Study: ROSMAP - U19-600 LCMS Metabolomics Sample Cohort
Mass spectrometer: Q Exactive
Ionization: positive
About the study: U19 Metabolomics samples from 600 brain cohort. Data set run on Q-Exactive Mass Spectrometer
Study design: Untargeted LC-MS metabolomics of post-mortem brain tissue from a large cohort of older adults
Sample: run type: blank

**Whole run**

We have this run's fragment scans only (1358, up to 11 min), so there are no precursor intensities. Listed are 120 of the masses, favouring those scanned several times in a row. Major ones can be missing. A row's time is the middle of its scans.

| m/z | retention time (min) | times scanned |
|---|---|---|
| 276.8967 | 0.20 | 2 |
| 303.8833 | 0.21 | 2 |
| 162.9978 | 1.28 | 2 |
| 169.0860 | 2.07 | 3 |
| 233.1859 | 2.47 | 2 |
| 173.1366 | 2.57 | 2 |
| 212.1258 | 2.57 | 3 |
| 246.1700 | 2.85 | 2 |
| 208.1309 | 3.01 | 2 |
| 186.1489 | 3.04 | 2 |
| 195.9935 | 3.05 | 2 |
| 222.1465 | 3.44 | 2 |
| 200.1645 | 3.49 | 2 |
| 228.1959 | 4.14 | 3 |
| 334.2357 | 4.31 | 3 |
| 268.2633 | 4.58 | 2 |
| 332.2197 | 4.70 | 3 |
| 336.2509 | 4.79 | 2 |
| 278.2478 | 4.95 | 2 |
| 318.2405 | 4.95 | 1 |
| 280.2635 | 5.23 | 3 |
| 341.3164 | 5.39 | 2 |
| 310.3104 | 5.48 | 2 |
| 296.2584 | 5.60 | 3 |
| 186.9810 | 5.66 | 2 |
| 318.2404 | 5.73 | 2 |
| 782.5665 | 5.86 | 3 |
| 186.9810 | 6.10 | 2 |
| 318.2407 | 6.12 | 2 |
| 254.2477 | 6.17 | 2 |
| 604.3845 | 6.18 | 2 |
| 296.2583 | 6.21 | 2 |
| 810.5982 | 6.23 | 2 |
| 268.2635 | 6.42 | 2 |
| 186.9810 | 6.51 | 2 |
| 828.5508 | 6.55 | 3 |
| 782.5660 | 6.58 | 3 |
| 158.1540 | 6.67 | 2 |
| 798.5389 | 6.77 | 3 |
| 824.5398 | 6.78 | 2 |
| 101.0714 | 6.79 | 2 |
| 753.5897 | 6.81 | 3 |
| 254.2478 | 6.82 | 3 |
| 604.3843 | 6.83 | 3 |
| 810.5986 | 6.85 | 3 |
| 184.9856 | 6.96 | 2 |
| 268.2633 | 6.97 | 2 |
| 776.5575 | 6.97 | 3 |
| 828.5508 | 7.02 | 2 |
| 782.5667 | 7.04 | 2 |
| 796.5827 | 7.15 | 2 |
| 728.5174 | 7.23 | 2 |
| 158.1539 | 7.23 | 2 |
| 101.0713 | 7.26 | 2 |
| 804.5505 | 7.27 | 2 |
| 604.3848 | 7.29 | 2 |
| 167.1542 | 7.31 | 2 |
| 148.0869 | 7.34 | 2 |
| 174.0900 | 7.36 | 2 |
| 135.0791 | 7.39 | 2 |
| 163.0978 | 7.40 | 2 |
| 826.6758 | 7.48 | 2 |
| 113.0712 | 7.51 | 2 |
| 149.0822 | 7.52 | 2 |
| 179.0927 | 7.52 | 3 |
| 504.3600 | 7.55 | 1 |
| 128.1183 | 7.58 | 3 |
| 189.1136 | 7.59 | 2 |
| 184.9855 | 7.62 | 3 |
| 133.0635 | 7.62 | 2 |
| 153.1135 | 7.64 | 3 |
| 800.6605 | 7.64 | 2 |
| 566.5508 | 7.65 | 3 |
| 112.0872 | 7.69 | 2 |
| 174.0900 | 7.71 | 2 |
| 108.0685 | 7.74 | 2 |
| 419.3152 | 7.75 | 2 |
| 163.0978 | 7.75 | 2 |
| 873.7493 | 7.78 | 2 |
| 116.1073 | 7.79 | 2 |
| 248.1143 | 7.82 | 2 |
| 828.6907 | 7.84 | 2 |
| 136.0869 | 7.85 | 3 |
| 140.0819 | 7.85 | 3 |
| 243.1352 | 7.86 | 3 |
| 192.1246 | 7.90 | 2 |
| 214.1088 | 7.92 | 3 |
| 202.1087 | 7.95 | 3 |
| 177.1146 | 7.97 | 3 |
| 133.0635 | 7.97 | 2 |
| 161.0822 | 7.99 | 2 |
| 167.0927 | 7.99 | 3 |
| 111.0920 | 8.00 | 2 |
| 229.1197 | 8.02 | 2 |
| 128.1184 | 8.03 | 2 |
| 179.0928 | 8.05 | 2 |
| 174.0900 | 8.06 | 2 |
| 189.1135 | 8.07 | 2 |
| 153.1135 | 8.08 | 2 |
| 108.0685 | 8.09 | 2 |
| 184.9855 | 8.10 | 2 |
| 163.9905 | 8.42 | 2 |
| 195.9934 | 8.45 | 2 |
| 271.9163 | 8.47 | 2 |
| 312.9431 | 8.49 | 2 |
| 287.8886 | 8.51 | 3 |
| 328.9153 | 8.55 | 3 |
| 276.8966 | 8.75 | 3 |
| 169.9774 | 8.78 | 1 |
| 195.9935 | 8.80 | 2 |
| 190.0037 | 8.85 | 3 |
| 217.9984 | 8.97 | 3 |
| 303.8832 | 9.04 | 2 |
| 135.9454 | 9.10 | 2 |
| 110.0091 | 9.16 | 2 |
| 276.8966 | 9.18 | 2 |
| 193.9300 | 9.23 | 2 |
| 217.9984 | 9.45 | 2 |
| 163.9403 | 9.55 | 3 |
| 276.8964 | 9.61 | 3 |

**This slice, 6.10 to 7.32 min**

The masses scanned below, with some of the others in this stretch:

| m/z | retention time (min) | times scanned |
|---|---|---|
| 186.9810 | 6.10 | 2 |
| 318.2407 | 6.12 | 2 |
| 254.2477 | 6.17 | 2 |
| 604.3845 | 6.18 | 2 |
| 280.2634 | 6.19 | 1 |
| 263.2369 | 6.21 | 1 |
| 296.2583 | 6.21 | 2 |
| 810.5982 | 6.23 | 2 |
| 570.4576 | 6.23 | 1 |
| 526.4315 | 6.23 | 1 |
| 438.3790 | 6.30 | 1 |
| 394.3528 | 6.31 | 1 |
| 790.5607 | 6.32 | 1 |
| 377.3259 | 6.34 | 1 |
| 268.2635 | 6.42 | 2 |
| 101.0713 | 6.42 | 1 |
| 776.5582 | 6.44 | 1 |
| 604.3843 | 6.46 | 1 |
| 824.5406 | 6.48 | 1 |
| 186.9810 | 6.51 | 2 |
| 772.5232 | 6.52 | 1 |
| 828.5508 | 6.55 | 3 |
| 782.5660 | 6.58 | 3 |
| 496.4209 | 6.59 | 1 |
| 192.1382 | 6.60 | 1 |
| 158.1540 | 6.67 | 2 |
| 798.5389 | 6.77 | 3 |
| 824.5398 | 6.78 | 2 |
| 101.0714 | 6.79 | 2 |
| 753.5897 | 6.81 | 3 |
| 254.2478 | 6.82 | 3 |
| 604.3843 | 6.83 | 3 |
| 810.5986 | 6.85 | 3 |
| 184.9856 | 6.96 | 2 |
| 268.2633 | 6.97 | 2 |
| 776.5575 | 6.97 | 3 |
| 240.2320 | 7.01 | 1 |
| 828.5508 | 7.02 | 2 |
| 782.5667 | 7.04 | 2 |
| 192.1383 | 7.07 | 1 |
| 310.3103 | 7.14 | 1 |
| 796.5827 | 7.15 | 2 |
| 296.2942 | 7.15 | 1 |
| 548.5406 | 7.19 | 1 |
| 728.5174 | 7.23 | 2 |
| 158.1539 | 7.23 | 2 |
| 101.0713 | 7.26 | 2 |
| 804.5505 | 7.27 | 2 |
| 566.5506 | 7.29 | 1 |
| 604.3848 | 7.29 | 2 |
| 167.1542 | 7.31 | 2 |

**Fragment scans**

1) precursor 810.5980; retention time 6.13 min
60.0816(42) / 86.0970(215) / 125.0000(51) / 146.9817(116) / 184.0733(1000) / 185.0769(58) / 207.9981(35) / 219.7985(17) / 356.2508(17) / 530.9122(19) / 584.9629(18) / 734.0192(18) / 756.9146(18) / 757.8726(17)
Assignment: Likely formula C46H84NO8P ([M+H]+, ion C46H85NO8P+).
Fragment ions: m/z 184.0733 C5H15NO4P+; m/z 125.0000 C2H6O4P+; m/z 86.0970 C5H12N+; m/z 60.0816 C3H10N+

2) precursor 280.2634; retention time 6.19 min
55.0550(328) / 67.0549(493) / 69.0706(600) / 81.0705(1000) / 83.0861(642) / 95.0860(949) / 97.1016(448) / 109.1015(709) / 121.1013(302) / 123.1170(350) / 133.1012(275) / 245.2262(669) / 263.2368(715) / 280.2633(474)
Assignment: A weak lead: FA 18:2 amide, C18H33NO, [M+H]+.
Fragment ions: m/z 280.2633 C18H34NO+ precursor; m/z 263.2368 C18H31O+; m/z 245.2262 C18H29+; m/z 133.1012 C10H13+; m/z 123.1170 C9H15+; m/z 121.1013 C9H13+; m/z 109.1015 C8H13+; m/z 97.1016 C7H13+; m/z 95.0860 C7H11+; m/z 83.0861 C6H11+; m/z 81.0705 C6H9+; m/z 69.0706 C5H9+; m/z 67.0549 C5H7+; m/z 55.0550 C4H7+

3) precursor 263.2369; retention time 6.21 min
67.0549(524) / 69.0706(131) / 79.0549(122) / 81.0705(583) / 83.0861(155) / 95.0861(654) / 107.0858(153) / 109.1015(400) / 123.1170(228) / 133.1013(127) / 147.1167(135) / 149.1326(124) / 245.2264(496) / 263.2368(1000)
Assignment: Appears at about the same time as scan 2, and the two masses fit one molecule, C18H33NO, as [M+H]+ there and [M+H-NH3]+ here. So this ion is probably C18H31O+.
Fragment ions: m/z 263.2368 C18H31O+ precursor; m/z 245.2264 C18H29+; m/z 149.1326 C11H17+; m/z 147.1167 C11H15+; m/z 133.1013 C10H13+; m/z 123.1170 C9H15+; m/z 109.1015 C8H13+; m/z 107.0858 C8H11+; m/z 95.0861 C7H11+; m/z 83.0861 C6H11+; m/z 81.0705 C6H9+; m/z 79.0549 C6H7+; m/z 69.0706 C5H9+; m/z 67.0549 C5H7+

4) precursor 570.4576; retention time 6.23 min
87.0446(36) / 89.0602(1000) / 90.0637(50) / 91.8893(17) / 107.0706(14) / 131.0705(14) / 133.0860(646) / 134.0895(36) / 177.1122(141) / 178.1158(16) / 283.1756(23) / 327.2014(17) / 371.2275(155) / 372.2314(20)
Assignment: Likely formula C29H60O9 ([M+NH4]+, ion C29H64NO9+).
Possible structures for C29H60O9 [M+NH4]+ (probability): CCCCCCCCCCCC(C)OCCOCCOCCOCCOCCOCCOCCOCCO, p=0.26; CCCCCCCCCCCCCOCCOCCOCCOCCOCCOCCOCCOCCO, p=0.14; CCCCCCCCCCC(CC)OCCOCCOCCOCCOCCOCCOCCOCCO (in silico), p=0.04; CCCCCCC(CCCCCC)OCCOCCOCCOCCOCCOCCOCCOCCO (in silico), p=0.03; something else, p=0.53
Fragment ions: m/z 371.2275 C16H35O9+; m/z 177.1122 C8H17O4+; m/z 133.0860 C6H13O3+; m/z 89.0602 C4H9O2+

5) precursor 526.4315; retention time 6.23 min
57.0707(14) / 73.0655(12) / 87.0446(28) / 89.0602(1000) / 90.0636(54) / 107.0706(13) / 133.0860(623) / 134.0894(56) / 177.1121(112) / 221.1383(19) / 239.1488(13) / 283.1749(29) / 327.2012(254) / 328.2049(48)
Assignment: Likely formula C27H56O8 ([M+NH4]+, ion C27H60NO8+).
Possible structures for C27H56O8 [M+NH4]+ (probability): CCCCCCCCCCCCCOCCOCCOCCOCCOCCOCCOCCO, p=0.19; CCCCCCCCCCCC(C)OCCOCCOCCOCCOCCOCCOCCO (in silico), p=0.10; something else, p=0.71
Fragment ions: m/z 327.2012 C14H31O8+

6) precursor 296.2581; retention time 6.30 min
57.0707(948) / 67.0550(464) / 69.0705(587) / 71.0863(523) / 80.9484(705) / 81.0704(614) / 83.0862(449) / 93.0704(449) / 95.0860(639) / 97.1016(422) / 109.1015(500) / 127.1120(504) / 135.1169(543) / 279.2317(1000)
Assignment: Ion formula C18H34NO2+; adduct and structure open.
Fragment ions: m/z 279.2317 C18H31O2+; m/z 135.1169 C10H15+; m/z 127.1120 C8H15O+; m/z 109.1015 C8H13+; m/z 97.1016 C7H13+; m/z 95.0860 C7H11+; m/z 93.0704 C7H9+; m/z 83.0862 C6H11+; m/z 81.0704 C6H9+; m/z 71.0863 C5H11+; m/z 69.0705 C5H9+; m/z 67.0550 C5H7+; m/z 57.0707 C4H9+

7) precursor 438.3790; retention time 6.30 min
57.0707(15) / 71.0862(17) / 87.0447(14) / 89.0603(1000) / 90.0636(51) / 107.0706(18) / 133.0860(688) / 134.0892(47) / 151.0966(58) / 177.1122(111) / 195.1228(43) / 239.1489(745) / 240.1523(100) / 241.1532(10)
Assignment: Likely formula C23H48O6 ([M+NH4]+, ion C23H52NO6+).
Possible structures for C23H48O6 [M+NH4]+ (probability): 2-[2-[2-[2-(2-tridecoxyethoxy)ethoxy]ethoxy]ethoxy]ethanol, CCCCCCCCCCCCCOCCOCCOCCOCCOCCO, p=0.13; CCCCCCCCCCCC(C)OCCOCCOCCOCCOCCO (in silico), p=0.08; CCCCCCCC(CCCCC)OCCOCCOCCOCCOCCO, p=0.03; something else, p=0.76
Fragment ions: m/z 239.1489 C10H23O6+; m/z 195.1228 C8H19O5+; m/z 151.0966 C6H15O4+

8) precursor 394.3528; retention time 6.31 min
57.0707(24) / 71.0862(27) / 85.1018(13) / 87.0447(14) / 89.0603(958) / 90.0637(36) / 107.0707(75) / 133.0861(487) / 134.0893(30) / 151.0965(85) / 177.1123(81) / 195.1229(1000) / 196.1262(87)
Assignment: Likely formula C21H44O5 ([M+NH4]+, ion C21H48NO5+). Likely class: Organooxygen compounds.
Possible structures for C21H44O5 [M+NH4]+ (probability): 2-[2-[2-(2-tridecoxyethoxy)ethoxy]ethoxy]ethanol, CCCCCCCCCCCCCOCCOCCOCCOCCO, p=0.13; 2-[2-[2-(2-tridecan-7-yloxyethoxy)ethoxy]ethoxy]ethanol, CCCCCCC(CCCCCC)OCCOCCOCCOCCO, p=0.06; CCCCCCCCCCCC(C)OCCOCCOCCOCCO (in silico), p=0.04; something else, p=0.77
Fragment ions: m/z 195.1229 C8H19O5+; m/z 151.0965 C6H15O4+; m/z 107.0707 C4H11O3+

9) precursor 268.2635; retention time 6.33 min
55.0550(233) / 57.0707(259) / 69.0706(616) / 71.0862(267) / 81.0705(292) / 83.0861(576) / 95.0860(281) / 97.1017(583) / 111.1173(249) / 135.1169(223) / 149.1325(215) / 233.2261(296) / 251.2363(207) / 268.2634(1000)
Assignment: Ion formula C17H34NO+; adduct and structure open.
Fragment ions: m/z 268.2634 C17H34NO+ precursor; m/z 233.2261 C17H29+; m/z 135.1169 C10H15+; m/z 111.1173 C8H15+; m/z 97.1017 C7H13+; m/z 95.0860 C7H11+; m/z 83.0861 C6H11+; m/z 81.0705 C6H9+; m/z 71.0862 C5H11+; m/z 69.0706 C5H9+; m/z 57.0707 C4H9+; m/z 55.0550 C4H7+

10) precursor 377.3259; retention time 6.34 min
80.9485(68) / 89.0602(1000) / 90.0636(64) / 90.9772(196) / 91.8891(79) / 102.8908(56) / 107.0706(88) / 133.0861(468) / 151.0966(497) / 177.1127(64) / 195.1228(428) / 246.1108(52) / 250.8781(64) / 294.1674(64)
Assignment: Appears at about the same time as scan 8, and the two masses fit one molecule, C21H44O5, as [M+NH4]+ there and [M+H]+ here. That would make the ion C21H45O5+.
Possible structures for C21H44O5 [M+H]+ (probability): 2-[2-[2-(2-tridecoxyethoxy)ethoxy]ethoxy]ethanol, CCCCCCCCCCCCCOCCOCCOCCOCCO, p=0.46; 2-[2-[2-[2-(11-methyldodecoxy)ethoxy]ethoxy]ethoxy]ethanol, CC(C)CCCCCCCCCCOCCOCCOCCOCCO, p=0.03; something else, p=0.51
Fragment ions: m/z 195.1228 C8H19O5+; m/z 151.0966 C6H15O4+; m/z 107.0706 C4H11O3+

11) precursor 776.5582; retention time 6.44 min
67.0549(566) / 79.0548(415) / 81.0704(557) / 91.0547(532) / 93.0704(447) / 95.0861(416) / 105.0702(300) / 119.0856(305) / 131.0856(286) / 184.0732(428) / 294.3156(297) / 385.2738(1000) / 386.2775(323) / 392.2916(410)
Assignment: Ion formula C45H79NO7P+; adduct and structure open. Likely class: Glycerophospholipids.
Fragment ions: m/z 392.2916 C24H40O4+•; m/z 294.3156 C20H40N+; m/z 184.0732 C5H15NO4P+; m/z 131.0856 C10H11+; m/z 119.0856 C9H11+; m/z 105.0702 C8H9+; m/z 95.0861 C7H11+; m/z 93.0704 C7H9+; m/z 91.0547 C7H7+; m/z 81.0704 C6H9+; m/z 79.0548 C6H7+; m/z 67.0549 C5H7+

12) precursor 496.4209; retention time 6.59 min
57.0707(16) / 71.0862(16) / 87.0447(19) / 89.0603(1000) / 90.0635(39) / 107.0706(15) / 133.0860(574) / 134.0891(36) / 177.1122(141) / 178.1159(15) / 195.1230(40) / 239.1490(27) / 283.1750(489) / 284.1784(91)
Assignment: Likely formula C26H54O7 ([M+NH4]+, ion C26H58NO7+).
Fragment ions: m/z 283.1750 C12H27O7+

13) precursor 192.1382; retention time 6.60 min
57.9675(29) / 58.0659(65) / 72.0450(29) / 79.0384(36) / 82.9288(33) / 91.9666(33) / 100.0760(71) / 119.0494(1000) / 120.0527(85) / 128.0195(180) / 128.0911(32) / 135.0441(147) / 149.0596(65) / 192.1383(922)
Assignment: Ion formula C12H18NO+; adduct and structure open.
Fragment ions: m/z 192.1383 C12H18NO+ precursor; m/z 119.0494 C8H7O+; m/z 100.0760 C5H10NO+; m/z 58.0659 C3H8N+

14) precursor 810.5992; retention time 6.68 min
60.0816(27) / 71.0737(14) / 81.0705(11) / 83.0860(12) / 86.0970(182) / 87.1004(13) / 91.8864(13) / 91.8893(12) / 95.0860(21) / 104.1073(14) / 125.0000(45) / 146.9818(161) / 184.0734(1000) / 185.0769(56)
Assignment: Likely formula C46H84NO8P ([M+H]+, ion C46H85NO8P+).
Fragment ions: m/z 184.0734 C5H15NO4P+; m/z 125.0000 C2H6O4P+; m/z 86.0970 C5H12N+

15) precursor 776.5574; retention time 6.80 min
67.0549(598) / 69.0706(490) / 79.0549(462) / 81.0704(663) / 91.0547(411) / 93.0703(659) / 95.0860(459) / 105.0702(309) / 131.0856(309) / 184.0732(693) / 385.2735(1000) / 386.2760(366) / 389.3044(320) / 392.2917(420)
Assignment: Ion formula C45H79NO7P+; adduct and structure open.
Fragment ions: m/z 392.2917 C20H43NO4P+; m/z 389.3044 C25H41O3+; m/z 184.0732 C5H15NO4P+; m/z 131.0856 C10H11+; m/z 105.0702 C8H9+; m/z 95.0860 C7H11+; m/z 93.0703 C7H9+; m/z 91.0547 C7H7+; m/z 81.0704 C6H9+; m/z 79.0549 C6H7+; m/z 69.0706 C5H9+; m/z 67.0549 C5H7+

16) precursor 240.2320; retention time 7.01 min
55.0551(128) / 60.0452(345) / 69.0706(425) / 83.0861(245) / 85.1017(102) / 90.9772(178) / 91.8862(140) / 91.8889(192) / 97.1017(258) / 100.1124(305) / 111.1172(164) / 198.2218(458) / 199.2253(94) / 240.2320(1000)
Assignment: Ion formula C15H30NO+; adduct and structure open.
Fragment ions: m/z 240.2320 C15H30NO+ precursor; m/z 198.2218 C13H28N+; m/z 111.1172 C8H15+; m/z 100.1124 C6H14N+; m/z 97.1017 C7H13+; m/z 85.1017 C6H13+; m/z 83.0861 C6H11+; m/z 69.0706 C5H9+; m/z 60.0452 C2H6NO+; m/z 55.0551 C4H7+

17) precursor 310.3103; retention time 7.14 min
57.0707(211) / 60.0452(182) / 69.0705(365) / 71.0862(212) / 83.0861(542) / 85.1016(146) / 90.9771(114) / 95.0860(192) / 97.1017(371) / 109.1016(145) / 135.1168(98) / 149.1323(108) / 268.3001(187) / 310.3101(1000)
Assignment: Ion formula C20H40NO+; adduct and structure open.
Fragment ions: m/z 310.3101 C20H40NO+ precursor; m/z 268.3001 C18H38N+; m/z 149.1323 C11H17+; m/z 135.1168 C10H15+; m/z 109.1016 C8H13+; m/z 97.1017 C7H13+; m/z 95.0860 C7H11+; m/z 85.1016 C6H13+; m/z 83.0861 C6H11+; m/z 71.0862 C5H11+; m/z 69.0705 C5H9+; m/z 60.0452 C2H6NO+; m/z 57.0707 C4H9+

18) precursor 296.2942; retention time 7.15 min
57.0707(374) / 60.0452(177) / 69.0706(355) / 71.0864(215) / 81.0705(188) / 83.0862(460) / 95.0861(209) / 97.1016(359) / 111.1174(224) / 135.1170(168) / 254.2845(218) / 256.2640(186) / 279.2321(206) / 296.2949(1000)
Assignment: Ion formula C19H38NO+; adduct and structure open.
Fragment ions: m/z 296.2949 C19H38NO+ precursor; m/z 256.2640 C16H34NO+; m/z 254.2845 C17H36N+; m/z 135.1170 C10H15+; m/z 111.1174 C8H15+; m/z 97.1016 C7H13+; m/z 95.0861 C7H11+; m/z 83.0862 C6H11+; m/z 81.0705 C6H9+; m/z 71.0864 C5H11+; m/z 69.0706 C5H9+; m/z 60.0452 C2H6NO+; m/z 57.0707 C4H9+

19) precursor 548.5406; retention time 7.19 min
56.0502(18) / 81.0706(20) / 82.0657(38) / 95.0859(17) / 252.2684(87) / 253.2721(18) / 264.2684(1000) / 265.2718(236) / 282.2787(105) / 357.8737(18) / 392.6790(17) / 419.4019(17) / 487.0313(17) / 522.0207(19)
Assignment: Lipid: Cer 18:1;O2/18:0 (C36H71NO3, [M+H-H2O]+).
Fragment ions: m/z 282.2787 C18H36NO+; m/z 264.2684 C18H34N+; m/z 252.2684 C17H34N+

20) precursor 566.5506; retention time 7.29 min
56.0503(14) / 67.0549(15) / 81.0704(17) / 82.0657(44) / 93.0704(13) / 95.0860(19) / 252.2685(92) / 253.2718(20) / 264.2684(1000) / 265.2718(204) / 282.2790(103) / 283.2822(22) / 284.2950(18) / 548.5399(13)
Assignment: ceramide; Cer 18:1;O2/18:0; C36H71NO3; [M+H]+.
Fragment ions: m/z 282.2790 C18H36NO+; m/z 264.2684 C18H34N+; m/z 252.2685 C17H34N+; m/z 82.0657 C5H8N+

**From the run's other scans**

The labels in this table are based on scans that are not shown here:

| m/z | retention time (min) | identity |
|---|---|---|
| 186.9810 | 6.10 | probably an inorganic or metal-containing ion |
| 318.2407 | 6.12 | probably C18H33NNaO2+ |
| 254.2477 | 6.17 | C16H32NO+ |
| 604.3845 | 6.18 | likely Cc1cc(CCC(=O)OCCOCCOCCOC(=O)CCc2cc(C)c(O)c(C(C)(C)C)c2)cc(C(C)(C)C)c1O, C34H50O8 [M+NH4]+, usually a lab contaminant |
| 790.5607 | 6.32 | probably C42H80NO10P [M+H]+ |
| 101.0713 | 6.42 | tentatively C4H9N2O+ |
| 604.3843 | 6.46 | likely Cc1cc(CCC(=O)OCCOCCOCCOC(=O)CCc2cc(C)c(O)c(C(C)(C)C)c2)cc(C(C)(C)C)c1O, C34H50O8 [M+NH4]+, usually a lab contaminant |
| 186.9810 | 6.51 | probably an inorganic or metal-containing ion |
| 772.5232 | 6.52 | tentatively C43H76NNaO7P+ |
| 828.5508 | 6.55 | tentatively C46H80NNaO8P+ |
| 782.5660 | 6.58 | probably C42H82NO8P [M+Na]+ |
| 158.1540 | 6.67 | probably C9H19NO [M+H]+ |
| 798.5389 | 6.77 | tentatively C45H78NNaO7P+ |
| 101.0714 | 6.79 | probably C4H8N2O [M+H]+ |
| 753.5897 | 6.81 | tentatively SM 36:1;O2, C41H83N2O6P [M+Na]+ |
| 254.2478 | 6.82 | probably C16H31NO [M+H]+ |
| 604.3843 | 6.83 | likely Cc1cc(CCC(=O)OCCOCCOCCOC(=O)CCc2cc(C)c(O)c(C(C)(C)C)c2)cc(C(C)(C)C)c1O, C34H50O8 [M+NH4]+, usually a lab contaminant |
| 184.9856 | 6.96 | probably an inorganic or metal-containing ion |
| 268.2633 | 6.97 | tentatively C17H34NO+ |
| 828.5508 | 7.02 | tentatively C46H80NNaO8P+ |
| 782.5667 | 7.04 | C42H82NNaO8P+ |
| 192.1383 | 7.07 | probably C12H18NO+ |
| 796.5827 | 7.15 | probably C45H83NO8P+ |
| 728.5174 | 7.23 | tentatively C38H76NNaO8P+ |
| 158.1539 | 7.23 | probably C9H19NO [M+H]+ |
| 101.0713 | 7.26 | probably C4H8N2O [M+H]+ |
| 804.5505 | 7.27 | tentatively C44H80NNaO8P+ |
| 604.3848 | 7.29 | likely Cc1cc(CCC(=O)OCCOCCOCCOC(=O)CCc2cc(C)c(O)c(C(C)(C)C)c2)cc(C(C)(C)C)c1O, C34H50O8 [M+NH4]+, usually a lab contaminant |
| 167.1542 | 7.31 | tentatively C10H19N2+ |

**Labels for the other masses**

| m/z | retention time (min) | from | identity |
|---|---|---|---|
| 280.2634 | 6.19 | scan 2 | tentatively FA 18:2 amide, C18H33NO [M+H]+ |
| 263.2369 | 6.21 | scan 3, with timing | probably [M+H-NH3]+ of the molecule that gives 280.2634 (tentatively FA 18:2 amide) |
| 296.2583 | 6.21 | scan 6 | C18H34NO2+ |
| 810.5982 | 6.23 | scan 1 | probably C46H84NO8P [M+H]+ |
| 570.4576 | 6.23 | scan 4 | probably C29H60O9 [M+NH4]+, in a PEG-type series, so probably a contaminant |
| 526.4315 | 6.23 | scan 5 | probably C27H56O8 [M+NH4]+, in a PEG-type series, so probably a contaminant |
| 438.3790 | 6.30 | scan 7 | probably C23H48O6 [M+NH4]+, in a PEG-type series, so probably a contaminant |
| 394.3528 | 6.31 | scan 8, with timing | probably [M+NH4]+ of the molecule that gives 377.3259 (C21H44O5) |
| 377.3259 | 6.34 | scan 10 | probably C21H44O5 [M+H]+ |
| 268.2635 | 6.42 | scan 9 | C17H34NO+ |
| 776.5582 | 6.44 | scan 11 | C45H79NO7P+ |
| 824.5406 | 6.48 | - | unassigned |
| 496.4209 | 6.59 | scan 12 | probably C26H54O7 [M+NH4]+, in a PEG-type series, so probably a contaminant |
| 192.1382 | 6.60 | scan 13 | C12H18NO+ |
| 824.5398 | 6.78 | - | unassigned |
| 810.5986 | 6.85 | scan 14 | probably C46H84NO8P [M+H]+ |
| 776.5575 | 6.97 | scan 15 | C45H79NO7P+ |
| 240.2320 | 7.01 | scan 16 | C15H30NO+ |
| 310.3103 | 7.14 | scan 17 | C20H40NO+ |
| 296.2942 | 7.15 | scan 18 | C19H38NO+ |
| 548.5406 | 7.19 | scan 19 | Cer 18:1;O2/18:0, C36H71NO3 [M+H-H2O]+ |
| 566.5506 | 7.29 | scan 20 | Cer 18:1;O2/18:0, C36H71NO3 [M+H]+ |

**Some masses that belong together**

- At 6.19 min, 2 masses probably come from one molecule, tentatively FA 18:2 amide (C18H33NO): 280.2634 [M+H]+ and 263.2369 [M+H-NH3]+.
- At 6.34 min, 2 masses probably come from one molecule, C21H44O5: 377.3259 [M+H]+ and 394.3528 [M+NH4]+.